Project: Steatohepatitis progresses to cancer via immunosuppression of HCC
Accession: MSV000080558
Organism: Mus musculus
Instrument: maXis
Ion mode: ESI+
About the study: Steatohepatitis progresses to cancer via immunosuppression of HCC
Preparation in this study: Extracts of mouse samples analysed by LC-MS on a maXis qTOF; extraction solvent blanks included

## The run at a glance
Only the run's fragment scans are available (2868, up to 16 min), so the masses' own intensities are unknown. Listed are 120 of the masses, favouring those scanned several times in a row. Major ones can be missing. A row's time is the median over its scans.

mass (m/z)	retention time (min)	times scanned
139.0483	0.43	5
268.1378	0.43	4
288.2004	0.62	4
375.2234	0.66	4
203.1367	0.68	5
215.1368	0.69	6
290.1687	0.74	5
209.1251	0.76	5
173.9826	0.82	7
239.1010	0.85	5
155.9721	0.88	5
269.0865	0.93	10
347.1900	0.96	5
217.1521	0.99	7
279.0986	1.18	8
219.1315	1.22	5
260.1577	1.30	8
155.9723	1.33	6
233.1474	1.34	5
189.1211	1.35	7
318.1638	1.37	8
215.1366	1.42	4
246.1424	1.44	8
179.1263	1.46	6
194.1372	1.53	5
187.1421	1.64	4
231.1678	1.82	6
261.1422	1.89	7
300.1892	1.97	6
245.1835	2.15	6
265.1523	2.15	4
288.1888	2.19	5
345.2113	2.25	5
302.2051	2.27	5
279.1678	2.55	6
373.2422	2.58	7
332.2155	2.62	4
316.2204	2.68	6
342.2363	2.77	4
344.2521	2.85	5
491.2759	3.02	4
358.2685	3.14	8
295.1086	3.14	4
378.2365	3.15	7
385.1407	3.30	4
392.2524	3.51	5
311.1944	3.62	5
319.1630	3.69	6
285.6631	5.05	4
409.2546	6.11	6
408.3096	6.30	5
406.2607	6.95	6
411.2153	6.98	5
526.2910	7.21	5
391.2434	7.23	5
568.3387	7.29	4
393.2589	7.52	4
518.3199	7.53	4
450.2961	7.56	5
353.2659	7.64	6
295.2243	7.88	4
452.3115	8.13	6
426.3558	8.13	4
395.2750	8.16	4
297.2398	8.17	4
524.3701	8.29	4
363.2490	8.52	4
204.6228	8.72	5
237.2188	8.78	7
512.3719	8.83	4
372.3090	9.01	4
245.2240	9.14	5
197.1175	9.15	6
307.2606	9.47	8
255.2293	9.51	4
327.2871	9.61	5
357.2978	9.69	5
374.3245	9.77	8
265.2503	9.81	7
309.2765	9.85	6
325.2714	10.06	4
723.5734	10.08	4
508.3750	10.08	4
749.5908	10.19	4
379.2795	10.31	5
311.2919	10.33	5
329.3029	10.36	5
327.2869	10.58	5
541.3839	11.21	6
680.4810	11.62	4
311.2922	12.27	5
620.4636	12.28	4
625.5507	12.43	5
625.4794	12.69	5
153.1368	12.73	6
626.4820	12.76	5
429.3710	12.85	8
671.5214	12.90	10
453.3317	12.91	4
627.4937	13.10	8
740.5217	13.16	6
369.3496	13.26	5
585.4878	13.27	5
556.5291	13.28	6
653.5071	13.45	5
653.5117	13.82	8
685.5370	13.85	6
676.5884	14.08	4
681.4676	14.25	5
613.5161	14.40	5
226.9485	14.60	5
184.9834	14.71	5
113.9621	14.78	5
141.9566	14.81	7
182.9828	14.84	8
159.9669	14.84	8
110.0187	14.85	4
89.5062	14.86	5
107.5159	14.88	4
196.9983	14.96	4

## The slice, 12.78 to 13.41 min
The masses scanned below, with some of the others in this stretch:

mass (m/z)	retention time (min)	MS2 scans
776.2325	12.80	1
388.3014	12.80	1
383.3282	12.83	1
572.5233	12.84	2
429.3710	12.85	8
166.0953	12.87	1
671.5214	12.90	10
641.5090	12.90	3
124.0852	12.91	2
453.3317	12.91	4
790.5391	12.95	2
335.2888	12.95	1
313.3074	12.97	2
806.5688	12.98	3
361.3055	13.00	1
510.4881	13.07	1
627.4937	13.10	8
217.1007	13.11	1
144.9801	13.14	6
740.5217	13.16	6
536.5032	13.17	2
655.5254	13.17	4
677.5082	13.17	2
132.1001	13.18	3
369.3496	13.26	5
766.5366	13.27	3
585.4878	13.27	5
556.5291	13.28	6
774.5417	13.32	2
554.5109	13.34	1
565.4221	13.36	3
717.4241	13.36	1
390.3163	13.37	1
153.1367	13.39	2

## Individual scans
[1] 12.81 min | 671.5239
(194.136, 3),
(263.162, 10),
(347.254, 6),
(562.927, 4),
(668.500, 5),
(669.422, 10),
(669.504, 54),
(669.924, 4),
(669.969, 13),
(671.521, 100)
Formula candidates: C36H71N4O7+, score 0.08.

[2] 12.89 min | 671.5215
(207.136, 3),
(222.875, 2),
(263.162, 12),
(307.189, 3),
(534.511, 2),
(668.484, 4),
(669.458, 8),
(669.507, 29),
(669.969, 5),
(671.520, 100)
No annotation.

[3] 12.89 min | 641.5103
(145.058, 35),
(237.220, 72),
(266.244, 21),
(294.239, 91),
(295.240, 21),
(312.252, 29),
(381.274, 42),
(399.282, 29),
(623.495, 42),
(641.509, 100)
Likely formula C36H68N2O7 ([M+H]+, ion C36H69N2O7+). Likely class: Carboxylic acids and derivatives.
Ranked candidates for C36H68N2O7 [M+H]+: Topostin D (D640), CCCCCCCCCCCCCC(CC(=O)NCC(=O)NC(CO)C(=O)O)OC(=O)CCCCCCCCCCCC(C)C (0.14) | CC(C)CCCCCCCCCCCC(=O)OC(CCCCCCCCCCC(C)C)CC(=O)NCC(=O)NC(CO)C(=O)O (0.14) | NAGlySer 15:0/16:0, CCCCCCCCCCCCCCC(=O)OC(CCCCCCCC)CCCCCCC(=O)NCC(=O)NC(CO)C(=O)O (0.04) | other (0.68)
Peaks: 641.509: precursor | 623.495: C36H67N2O6+ (loss of H2O) | 399.282: C21H39N2O5+ | 381.274: C21H37N2O4+ | 312.252: C18H34NO3+ | 294.239: C18H32NO2+ | 266.244: C17H32NO+ | 237.220: C16H29O+ | 145.058: C5H9N2O3+

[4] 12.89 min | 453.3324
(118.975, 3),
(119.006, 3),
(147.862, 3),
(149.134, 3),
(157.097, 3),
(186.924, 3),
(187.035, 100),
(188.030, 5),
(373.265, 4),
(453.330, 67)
Best ion formula, uncertain: C30H45O3+. This scan alone may not settle the call.
Peaks: 453.330: precursor | 187.035: C11H7O3+

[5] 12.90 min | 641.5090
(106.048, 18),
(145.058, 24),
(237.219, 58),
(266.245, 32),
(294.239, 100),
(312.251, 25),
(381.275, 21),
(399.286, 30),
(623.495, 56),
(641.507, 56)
Likely formula C36H68N2O7 ([M+H]+, ion C36H69N2O7+). Likely class: Carboxylic acids and derivatives.
Ranked candidates for C36H68N2O7 [M+H]+: Topostin D (D640), CCCCCCCCCCCCCC(CC(=O)NCC(=O)NC(CO)C(=O)O)OC(=O)CCCCCCCCCCCC(C)C (0.14) | CC(C)CCCCCCCCCCCC(=O)OC(CCCCCCCCCCC(C)C)CC(=O)NCC(=O)NC(CO)C(=O)O (0.14) | NAGlySer 15:0/16:0, CCCCCCCCCCCCCCC(=O)OC(CCCCCCCC)CCCCCCC(=O)NCC(=O)NC(CO)C(=O)O (0.04) | other (0.68)
Peaks: 641.507: precursor | 623.495: C36H67N2O6+ (loss of H2O) | 381.275: C21H37N2O4+ | 312.251: C18H34NO3+ | 294.239: C18H32NO2+ | 266.245: C17H32NO+ | 237.219: C16H29O+ | 145.058: C5H9N2O3+ | 106.048: C3H8NO3+

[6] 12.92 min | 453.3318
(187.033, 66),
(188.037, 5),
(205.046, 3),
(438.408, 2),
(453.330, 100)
Best ion formula, uncertain: C30H45O3+. This scan alone may not settle the call.

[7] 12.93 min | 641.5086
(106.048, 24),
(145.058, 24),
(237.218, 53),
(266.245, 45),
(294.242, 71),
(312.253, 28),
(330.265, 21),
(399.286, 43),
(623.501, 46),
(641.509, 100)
Likely formula C36H68N2O7 ([M+H]+, ion C36H69N2O7+). Likely class: Carboxylic acids and derivatives.
Ranked candidates for C36H68N2O7 [M+H]+: Topostin D (D640), CCCCCCCCCCCCCC(CC(=O)NCC(=O)NC(CO)C(=O)O)OC(=O)CCCCCCCCCCCC(C)C (0.14) | CC(C)CCCCCCCCCCCC(=O)OC(CCCCCCCCCCC(C)C)CC(=O)NCC(=O)NC(CO)C(=O)O (0.14) | NAGlySer 15:0/16:0, CCCCCCCCCCCCCCC(=O)OC(CCCCCCCC)CCCCCCC(=O)NCC(=O)NC(CO)C(=O)O (0.04) | other (0.68)
Peaks: 641.509: precursor | 294.242: C18H32NO2+ | 266.245: C17H32NO+ | 237.218: C16H29O+ | 145.058: C5H9N2O3+ | 106.048: C3H8NO3+

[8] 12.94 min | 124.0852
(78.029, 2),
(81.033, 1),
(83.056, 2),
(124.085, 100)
Composition C6H10N3+; not identified further. This scan alone may not settle the call.

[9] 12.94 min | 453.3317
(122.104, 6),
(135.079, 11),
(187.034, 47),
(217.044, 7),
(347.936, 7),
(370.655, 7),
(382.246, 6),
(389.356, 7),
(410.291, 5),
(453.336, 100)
Best ion formula, uncertain: C30H45O3+. This scan alone may not settle the call.

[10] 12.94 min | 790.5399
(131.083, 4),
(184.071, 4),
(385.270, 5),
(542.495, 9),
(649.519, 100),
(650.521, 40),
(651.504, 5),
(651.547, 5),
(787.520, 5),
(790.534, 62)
Composition C45H77NO8P+; not identified further.

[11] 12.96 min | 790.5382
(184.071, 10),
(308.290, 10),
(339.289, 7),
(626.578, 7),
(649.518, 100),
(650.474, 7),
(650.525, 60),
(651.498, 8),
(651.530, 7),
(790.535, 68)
Best ion formula, uncertain: C45H77NO8P+. Likely class: Glycerophospholipids.
Peaks: 790.535: precursor | 649.518: C43H69O4+ | 308.290: C20H38NO+ | 184.071: C5H15NO4P+

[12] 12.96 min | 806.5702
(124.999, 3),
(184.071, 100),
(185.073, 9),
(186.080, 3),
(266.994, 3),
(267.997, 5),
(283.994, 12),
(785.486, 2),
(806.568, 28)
Likely formula C46H80NO8P ([M+H]+, ion C46H81NO8P+). Likely class: Glycerophospholipids.
Peaks: 806.568: precursor | 283.994: C10H7NO7P+ | 267.997: C10H7NO6P+ | 184.071: C5H15NO4P+

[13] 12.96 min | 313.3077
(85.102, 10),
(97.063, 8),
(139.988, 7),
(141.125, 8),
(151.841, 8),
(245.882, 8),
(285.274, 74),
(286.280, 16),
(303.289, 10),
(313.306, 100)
Likely formula C20H40O2 ([M+H]+, ion C20H41O2+). Likely class: Fatty Acyls.
Ranked candidates for C20H40O2 [M+H]+: ethyl stearate, CCCCCCCCCCCCCCCCCC(=O)OCC (0.36) | eicosanoate, CCCCCCCCCCCCCCCCCCCC(=O)O (0.06) | other (0.58)
Peaks: 313.306: precursor | 285.274: C18H37O2+ (loss of C2H4) | 141.125: C9H17O+ | 97.063: C6H9O+

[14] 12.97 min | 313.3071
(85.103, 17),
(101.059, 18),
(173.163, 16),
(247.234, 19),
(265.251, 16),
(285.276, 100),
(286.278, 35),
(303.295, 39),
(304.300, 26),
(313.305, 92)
Likely formula C20H40O2 ([M+H]+, ion C20H41O2+).

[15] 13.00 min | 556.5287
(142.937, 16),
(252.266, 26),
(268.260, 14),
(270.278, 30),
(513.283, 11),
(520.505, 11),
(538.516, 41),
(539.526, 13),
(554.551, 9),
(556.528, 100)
Best ion formula, uncertain: C34H70NO4+. Likely class: Sphingolipids.
Peaks: 556.528: precursor | 538.516: C34H68NO3+ (loss of H2O) | 520.505: C34H66NO2+ (loss of 2 H2O) | 270.278: C17H36NO+ | 268.260: C17H34NO+ | 252.266: C17H34N+

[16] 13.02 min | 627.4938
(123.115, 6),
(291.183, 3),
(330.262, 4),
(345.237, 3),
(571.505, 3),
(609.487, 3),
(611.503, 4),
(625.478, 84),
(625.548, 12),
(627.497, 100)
Best ion formula, uncertain: C40H67O5+.

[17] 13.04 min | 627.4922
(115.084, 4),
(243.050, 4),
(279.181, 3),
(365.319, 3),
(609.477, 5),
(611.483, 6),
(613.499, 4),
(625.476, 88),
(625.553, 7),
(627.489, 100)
Best ion formula, uncertain: C40H67O5+. This scan alone may not settle the call.

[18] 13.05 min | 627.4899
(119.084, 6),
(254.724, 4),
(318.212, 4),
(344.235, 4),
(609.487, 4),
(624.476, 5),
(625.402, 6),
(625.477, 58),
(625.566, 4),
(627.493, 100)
Best ion formula, uncertain: C40H67O5+. This scan alone may not settle the call.

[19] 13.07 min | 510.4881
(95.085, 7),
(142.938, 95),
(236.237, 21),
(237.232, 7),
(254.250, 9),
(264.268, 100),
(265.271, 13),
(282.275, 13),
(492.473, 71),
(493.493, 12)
Likely the lipid Cer 32:1;O2 (C32H63NO3, [M+H]+).
Peaks: 492.473: C32H62NO2+ (loss of H2O) | 282.275: C18H36NO+ | 264.268: C18H34N+ | 236.237: C16H30N+ | 95.085: C7H11+

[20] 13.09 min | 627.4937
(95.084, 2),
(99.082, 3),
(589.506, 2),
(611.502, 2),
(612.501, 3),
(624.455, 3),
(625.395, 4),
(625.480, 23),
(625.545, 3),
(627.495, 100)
Best ion formula, uncertain: C40H67O5+. This scan alone may not settle the call.

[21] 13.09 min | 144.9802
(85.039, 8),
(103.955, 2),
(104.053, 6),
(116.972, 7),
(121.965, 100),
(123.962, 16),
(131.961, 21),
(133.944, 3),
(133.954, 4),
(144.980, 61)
Reads as inorganic or metal-containing ion.

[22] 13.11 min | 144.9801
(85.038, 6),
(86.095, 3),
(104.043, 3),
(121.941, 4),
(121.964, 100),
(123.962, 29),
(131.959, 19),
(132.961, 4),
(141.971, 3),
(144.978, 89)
Reads as inorganic or metal-containing ion.

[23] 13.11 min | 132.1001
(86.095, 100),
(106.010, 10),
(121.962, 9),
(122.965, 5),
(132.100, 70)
Likely formula C6H13NO2 ([M+H]+, ion C6H14NO2+). Likely class: Carboxylic acids and derivatives.
Ranked candidates for C6H13NO2 [M+H]+: Isoleucine, CCC(C)C(N)C(=O)O (0.16) | Leucine, CC(C)CC(N)C(=O)O (0.05) | other (0.79)
Peaks: 132.100: precursor | 86.095: C5H12N+ (loss of CH2O2)

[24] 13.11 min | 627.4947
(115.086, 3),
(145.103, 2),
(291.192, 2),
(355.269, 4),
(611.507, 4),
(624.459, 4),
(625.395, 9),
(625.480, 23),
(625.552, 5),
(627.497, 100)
Best ion formula, uncertain: C40H67O5+. This scan alone may not settle the call.

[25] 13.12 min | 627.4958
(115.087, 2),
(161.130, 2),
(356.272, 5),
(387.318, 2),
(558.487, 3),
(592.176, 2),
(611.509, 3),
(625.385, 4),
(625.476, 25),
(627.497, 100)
Best ion formula, uncertain: C40H67O5+. This scan alone may not settle the call.

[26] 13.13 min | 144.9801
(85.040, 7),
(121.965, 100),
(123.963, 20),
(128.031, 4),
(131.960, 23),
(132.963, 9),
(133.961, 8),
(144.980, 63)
Reads as inorganic or metal-containing ion. This scan alone may not settle the call.

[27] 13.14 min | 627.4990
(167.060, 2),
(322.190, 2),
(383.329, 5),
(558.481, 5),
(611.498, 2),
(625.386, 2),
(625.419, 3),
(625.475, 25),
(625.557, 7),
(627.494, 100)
Best ion formula, uncertain: C40H67O5+. This scan alone may not settle the call.

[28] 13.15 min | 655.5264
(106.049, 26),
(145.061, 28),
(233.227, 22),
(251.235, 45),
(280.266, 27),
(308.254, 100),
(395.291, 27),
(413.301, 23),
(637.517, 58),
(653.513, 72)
Likely formula C37H70N2O7 ([M+H]+, ion C37H71N2O7+). Likely class: Carboxylic acids and derivatives.
Peaks: 413.301: C22H41N2O5+ | 308.254: C19H34NO2+ | 251.235: C17H31O+ | 145.061: C5H9N2O3+ | 106.049: C3H8NO3+

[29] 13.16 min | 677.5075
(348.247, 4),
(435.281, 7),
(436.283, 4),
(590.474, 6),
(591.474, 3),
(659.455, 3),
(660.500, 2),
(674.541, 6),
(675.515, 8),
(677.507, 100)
Comes out with scan 28, and together they fit one molecule, C37H70N2O7, as [M+H]+ there and [M+Na]+ here. The ion is then C37H70N2NaO7+.
Peaks: 677.507: precursor | 435.281: C22H40N2NaO5+

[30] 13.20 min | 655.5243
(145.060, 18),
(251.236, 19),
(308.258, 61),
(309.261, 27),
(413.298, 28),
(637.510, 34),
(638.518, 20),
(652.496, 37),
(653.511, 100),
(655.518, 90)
Best ion formula, uncertain: C37H71N2O7+.
Ranked candidates for C37H70N2O7 [M+H]+: CC(C)CCCCCCCCCCCC(=O)OC(CCCCCCCCCCCC(C)C)CC(=O)NCC(=O)NC(CO)C(=O)O (0.38) | NAGlySer 15:0/17:0, CCCCCCCCCCCCCCC(=O)OC(CCCCCCCC)CCCCCCCC(=O)NCC(=O)NC(CO)C(=O)O (0.04) | other (0.58)
Peaks: 637.510: C37H69N2O6+ (loss of H2O) | 413.298: C22H41N2O5+ | 308.258: C19H34NO2+ | 251.236: C17H31O+ | 145.060: C5H9N2O3+

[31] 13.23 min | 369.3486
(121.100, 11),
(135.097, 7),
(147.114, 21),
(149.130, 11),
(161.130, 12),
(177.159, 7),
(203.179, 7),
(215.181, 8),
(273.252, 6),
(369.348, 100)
Best ion formula, uncertain: C27H45+.

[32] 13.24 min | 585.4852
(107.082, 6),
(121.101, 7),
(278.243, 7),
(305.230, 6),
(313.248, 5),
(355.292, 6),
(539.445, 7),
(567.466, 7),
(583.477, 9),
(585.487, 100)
Best ion formula, uncertain: C38H65O4+.

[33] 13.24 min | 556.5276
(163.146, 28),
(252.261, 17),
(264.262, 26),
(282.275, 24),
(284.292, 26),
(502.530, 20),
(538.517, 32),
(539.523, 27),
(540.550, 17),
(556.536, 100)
Neutral losses: H2O to 538.517. Formula candidates: C34H70NO4+, score 0.87. The first would be C34H69NO4 as [M+H]+. Under C34H70NO4+: peaks explained: 538.517 C34H68NO3+, 284.292 C18H38NO+, 282.275 C18H36NO+, 163.146 C12H19+.

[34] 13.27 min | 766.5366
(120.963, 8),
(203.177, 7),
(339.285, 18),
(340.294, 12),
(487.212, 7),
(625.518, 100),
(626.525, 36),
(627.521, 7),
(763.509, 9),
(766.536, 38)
Fragments are those of a phosphatidylethanolamine. Mass fits PE 38:5, C43H76NO8P, as [M+H]+.
Peaks: 625.518: C41H69O4+ | 339.285: C21H39O3+ | 203.177: C15H23+

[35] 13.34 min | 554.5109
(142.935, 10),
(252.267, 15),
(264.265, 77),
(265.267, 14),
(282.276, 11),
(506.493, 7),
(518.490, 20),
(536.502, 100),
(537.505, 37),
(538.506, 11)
C34H67NO4, [M+H]+: Cer 34:1;O3 or an isomer (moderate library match). Class: ceramide.
Peaks: 536.502: C34H66NO3+ (loss of H2O) | 518.490: C34H64NO2+ (loss of 2 H2O) | 506.493: C33H64NO2+ (loss of CH4O2) | 282.276: C18H36NO+ | 252.267: C17H34N+

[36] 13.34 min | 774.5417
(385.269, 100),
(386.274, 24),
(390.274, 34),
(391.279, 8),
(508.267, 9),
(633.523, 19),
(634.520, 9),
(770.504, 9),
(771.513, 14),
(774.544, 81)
Composition C45H77NO7P+; not identified further. Likely class: Glycerophospholipids.
Peaks: 774.544: precursor | 633.523: C43H69O3+

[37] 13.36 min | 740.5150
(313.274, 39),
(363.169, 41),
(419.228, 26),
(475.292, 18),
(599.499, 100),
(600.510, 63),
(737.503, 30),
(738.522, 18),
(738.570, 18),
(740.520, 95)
phosphatidylethanolamine; PE 36:4; C41H74NO8P; [M+H]+. Only the total of carbons and double bonds is known.
Peaks: 740.520: precursor | 599.499: C39H67O4+

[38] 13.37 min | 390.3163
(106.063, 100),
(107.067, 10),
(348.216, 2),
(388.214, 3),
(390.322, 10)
Formula candidates: C28H40N+, score 0.22; C21H44NO5+, score 0.16.

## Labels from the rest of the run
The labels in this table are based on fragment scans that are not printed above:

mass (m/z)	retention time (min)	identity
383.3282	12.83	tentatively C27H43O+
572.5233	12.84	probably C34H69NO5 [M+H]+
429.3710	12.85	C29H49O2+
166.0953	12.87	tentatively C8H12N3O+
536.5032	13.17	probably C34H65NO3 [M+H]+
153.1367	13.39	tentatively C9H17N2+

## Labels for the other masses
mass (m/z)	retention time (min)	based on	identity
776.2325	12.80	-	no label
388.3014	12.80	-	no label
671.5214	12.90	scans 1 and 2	no label
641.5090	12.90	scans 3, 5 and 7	probably C36H68N2O7 [M+H]+
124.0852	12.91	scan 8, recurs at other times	probably C6H10N3+ (perhaps background, or a peak's tail)
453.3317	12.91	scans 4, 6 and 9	tentatively C30H45O3+
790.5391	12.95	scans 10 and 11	probably C45H77NO8P+
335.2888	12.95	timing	probably [M+Na]+ of the molecule that gives 313.3074 (C20H40O2)
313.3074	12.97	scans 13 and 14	probably C20H40O2 [M+H]+
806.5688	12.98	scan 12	probably C46H80NO8P [M+H]+
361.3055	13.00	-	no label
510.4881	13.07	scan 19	likely Cer 32:1;O2, C32H63NO3 [M+H]+
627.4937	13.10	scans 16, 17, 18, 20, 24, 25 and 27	tentatively C40H67O5+
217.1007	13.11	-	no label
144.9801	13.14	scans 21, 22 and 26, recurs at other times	probably an inorganic or metal-containing ion (perhaps background, or a peak's tail)
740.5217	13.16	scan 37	PE 36:4, C41H74NO8P [M+H]+
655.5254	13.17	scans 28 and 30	probably C37H70N2O7 [M+H]+
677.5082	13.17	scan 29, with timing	probably [M+Na]+ of the molecule that gives 655.5254 (C37H70N2O7)
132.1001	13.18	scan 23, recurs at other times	probably C6H13NO2 [M+H]+ (perhaps background, or a peak's tail)
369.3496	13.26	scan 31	tentatively C27H45+
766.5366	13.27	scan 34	PE 38:5, C43H76NO8P [M+H]+
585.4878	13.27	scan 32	tentatively C38H65O4+
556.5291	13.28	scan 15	tentatively C34H70NO4+
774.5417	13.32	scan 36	C45H77NO7P+
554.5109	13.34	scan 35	tentatively Cer 34:1;O3 or an isomer, C34H67NO4 [M+H]+
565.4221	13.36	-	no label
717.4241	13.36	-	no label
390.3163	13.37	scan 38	no label

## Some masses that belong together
- At 12.97 min, 2 masses probably come from one molecule, C20H40O2: 313.3074 [M+H]+ and 335.2888 [M+Na]+.
- At 13.17 min, 2 masses probably come from one molecule, C37H70N2O7: 655.5254 [M+H]+ and 677.5082 [M+Na]+.